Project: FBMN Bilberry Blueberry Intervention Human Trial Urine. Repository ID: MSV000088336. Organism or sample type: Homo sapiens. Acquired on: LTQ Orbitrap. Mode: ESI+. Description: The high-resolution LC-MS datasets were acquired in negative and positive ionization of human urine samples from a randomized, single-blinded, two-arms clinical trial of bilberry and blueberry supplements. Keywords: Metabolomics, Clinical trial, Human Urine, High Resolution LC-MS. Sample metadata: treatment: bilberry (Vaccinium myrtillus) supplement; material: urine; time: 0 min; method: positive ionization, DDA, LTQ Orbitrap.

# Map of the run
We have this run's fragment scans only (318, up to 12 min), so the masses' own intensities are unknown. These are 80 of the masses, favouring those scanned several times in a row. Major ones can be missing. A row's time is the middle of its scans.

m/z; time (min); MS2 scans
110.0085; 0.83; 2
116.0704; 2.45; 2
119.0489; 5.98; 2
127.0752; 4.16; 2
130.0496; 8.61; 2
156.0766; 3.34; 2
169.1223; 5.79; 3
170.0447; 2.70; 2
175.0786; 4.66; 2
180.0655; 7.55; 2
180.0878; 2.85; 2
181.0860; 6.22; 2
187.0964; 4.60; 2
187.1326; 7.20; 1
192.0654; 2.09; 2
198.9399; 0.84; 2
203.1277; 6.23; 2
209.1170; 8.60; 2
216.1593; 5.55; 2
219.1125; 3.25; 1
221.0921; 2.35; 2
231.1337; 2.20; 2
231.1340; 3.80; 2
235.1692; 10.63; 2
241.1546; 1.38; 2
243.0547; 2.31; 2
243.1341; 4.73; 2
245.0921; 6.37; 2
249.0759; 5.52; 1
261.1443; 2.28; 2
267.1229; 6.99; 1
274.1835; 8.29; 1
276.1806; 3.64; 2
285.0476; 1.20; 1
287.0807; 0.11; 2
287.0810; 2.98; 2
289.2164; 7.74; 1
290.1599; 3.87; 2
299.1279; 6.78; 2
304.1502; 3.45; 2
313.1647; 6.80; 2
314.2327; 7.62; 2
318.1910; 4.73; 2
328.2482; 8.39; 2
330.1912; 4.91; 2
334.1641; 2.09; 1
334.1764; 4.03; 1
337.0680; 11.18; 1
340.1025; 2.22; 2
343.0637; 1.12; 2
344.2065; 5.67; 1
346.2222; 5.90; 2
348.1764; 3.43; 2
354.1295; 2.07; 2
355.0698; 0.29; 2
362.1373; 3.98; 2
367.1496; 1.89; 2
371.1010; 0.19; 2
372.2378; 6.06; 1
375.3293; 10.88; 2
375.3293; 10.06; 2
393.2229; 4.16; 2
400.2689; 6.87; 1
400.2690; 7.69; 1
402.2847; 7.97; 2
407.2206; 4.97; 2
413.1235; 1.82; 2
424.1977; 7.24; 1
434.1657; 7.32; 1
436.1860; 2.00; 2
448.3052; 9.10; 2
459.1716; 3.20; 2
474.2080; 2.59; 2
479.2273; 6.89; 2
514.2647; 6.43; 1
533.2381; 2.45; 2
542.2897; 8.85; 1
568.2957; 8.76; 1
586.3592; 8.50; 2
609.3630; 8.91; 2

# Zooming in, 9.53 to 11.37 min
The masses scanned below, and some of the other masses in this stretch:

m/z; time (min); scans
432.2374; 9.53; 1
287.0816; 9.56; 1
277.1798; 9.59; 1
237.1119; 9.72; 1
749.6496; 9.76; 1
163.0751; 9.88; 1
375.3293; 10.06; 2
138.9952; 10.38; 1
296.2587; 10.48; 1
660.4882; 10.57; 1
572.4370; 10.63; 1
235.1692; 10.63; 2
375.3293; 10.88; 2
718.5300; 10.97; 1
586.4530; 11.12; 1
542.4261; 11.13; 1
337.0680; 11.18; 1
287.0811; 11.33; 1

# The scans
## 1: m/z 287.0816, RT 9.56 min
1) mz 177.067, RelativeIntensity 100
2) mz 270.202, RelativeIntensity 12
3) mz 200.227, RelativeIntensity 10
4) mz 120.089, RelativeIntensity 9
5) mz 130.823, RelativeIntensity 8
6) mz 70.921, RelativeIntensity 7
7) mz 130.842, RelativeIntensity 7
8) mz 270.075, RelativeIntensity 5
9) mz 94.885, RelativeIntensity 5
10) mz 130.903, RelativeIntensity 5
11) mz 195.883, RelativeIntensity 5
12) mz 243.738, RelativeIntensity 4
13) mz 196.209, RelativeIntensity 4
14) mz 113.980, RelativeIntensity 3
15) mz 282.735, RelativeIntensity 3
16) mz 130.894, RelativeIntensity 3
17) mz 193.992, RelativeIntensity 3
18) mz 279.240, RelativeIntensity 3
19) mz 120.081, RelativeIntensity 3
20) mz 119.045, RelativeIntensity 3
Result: Best ion formula, uncertain: C9H21O6P2+. This scan alone may not settle the call.
Chance of each structure for C9H20O6P2 [M+H]+: CCC1(COP(C)(=O)OC)COP(C)(=O)OC1 0.24; other 0.76

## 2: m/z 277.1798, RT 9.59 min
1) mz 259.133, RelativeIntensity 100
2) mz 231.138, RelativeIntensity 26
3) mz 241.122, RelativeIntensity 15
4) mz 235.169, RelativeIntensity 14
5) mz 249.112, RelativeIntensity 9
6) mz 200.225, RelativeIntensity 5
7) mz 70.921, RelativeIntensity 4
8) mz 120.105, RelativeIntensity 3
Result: Mass differences fit C2H2O to 235.169, C2H6O to 231.138. No formula scored well. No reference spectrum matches.

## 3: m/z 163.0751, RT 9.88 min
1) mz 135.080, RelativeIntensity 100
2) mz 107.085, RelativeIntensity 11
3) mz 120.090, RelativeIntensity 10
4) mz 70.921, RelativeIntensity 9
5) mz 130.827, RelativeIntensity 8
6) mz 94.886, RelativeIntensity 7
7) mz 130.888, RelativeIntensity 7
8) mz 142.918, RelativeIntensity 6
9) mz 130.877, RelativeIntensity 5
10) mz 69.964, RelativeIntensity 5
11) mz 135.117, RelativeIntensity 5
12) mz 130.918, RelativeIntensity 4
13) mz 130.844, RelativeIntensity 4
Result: Mass differences fit CO to 135.080. Assigned product ions: 135.080 C9H11O+, 107.085 C8H11+. C10H11O2+; most likely C10H10O2 as [M+H]+. No structure assigned.
Chance of each structure for C10H10O2 [M+H]+: 3,6-Dimethyl-2(3H)-benzofuranone, Cc1ccc2c(c1)OC(=O)C2C 0.29; 7-methyl-2,3-dihydro-1-benzofuran-6-carbaldehyde, Cc1c(C=O)ccc2c1OCC2 0.06; other 0.65

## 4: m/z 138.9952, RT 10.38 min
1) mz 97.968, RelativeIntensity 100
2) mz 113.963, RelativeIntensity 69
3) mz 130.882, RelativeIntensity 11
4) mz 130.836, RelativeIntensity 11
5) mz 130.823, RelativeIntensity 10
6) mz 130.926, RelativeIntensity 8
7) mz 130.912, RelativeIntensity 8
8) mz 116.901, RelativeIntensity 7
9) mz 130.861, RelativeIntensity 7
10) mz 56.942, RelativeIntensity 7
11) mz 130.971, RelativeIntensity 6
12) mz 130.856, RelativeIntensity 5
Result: Likely inorganic or metal-containing ion.

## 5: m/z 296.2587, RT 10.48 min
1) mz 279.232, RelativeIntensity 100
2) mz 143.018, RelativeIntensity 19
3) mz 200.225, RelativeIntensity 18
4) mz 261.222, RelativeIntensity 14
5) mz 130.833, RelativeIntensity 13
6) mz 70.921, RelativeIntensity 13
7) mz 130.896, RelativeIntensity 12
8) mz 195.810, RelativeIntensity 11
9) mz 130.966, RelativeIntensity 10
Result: Mass differences fit NH3 to 279.232, H2O + NH3 to 261.222. Assigned ions: 279.232 C18H31O2+, 261.222 C18H29O+. Best ion formula, uncertain: C18H34NO2+.

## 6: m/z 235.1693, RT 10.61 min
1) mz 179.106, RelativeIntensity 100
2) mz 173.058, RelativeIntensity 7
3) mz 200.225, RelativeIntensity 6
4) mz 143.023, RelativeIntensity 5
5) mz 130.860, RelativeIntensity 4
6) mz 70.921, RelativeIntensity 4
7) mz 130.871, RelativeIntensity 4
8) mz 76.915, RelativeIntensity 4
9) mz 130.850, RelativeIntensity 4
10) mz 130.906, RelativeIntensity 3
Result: Mass differences fit C4H8 to 179.106. Best ion formula, uncertain: C15H23O2+.

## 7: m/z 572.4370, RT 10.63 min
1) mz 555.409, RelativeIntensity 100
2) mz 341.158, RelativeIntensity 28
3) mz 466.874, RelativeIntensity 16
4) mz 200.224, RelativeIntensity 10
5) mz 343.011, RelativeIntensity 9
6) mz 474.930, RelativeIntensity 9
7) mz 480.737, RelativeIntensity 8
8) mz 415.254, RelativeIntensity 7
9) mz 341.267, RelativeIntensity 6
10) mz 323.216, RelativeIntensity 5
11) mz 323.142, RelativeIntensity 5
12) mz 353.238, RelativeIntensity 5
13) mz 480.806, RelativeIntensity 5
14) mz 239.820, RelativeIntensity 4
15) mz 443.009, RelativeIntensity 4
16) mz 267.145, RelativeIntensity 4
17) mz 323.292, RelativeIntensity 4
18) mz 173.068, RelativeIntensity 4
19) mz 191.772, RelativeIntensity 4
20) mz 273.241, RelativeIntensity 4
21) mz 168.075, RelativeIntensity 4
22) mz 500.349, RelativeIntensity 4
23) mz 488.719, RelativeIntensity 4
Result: Mass differences fit NH3 to 555.409. No formula scored well. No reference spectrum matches.

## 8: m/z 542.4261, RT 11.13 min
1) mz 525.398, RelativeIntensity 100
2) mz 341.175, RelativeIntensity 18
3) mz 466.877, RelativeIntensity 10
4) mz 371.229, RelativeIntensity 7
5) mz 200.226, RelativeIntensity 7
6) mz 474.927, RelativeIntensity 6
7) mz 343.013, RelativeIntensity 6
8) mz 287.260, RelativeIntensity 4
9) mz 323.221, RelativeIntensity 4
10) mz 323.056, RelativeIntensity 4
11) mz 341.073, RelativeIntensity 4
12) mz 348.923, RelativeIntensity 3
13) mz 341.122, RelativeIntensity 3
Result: Mass differences fit NH3 to 525.398. No formula scored well. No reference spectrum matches.

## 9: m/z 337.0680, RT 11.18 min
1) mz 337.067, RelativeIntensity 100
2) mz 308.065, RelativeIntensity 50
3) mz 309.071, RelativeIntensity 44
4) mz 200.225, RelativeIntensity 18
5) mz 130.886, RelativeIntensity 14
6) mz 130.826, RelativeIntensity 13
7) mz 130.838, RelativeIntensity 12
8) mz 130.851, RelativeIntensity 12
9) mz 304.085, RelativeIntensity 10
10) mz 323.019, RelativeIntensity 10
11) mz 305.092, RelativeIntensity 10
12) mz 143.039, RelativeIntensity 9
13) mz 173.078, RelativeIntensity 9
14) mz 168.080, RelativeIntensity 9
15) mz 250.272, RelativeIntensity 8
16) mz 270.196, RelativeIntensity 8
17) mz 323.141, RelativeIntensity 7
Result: Best ion formula, uncertain: C17H14NaO6+.

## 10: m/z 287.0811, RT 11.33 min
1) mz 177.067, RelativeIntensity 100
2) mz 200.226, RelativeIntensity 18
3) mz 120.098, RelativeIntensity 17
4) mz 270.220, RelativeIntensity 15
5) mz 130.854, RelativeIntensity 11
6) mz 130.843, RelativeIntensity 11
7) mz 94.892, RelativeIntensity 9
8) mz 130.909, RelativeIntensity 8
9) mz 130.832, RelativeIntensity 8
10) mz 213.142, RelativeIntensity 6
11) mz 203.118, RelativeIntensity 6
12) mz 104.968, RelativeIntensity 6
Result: Tentatively CCC1(COP(C)(=O)OC)COP(C)(=O)OC1 (C9H20O6P2, [M+H]+). This scan alone may not settle the call.
Chance of each structure for C9H20O6P2 [M+H]+: CCC1(COP(C)(=O)OC)COP(C)(=O)OC1 0.62; other 0.38

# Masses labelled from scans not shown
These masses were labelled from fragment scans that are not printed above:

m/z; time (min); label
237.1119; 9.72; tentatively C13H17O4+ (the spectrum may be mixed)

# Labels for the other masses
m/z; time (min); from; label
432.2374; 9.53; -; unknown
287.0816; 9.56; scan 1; tentatively C9H21O6P2+
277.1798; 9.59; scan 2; unknown
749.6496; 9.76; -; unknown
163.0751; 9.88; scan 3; probably C10H10O2 [M+H]+
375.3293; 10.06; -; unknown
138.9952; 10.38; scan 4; probably an inorganic or metal-containing ion
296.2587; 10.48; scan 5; tentatively C18H34NO2+
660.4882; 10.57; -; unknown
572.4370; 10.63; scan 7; unknown
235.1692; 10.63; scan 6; tentatively C15H23O2+
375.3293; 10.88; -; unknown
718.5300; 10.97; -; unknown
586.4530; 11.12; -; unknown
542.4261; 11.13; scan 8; unknown
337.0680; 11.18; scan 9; tentatively C17H14NaO6+
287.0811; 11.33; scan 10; tentatively CCC1(COP(C)(=O)OC)COP(C)(=O)OC1, C9H20O6P2 [M+H]+, usually a lab contaminant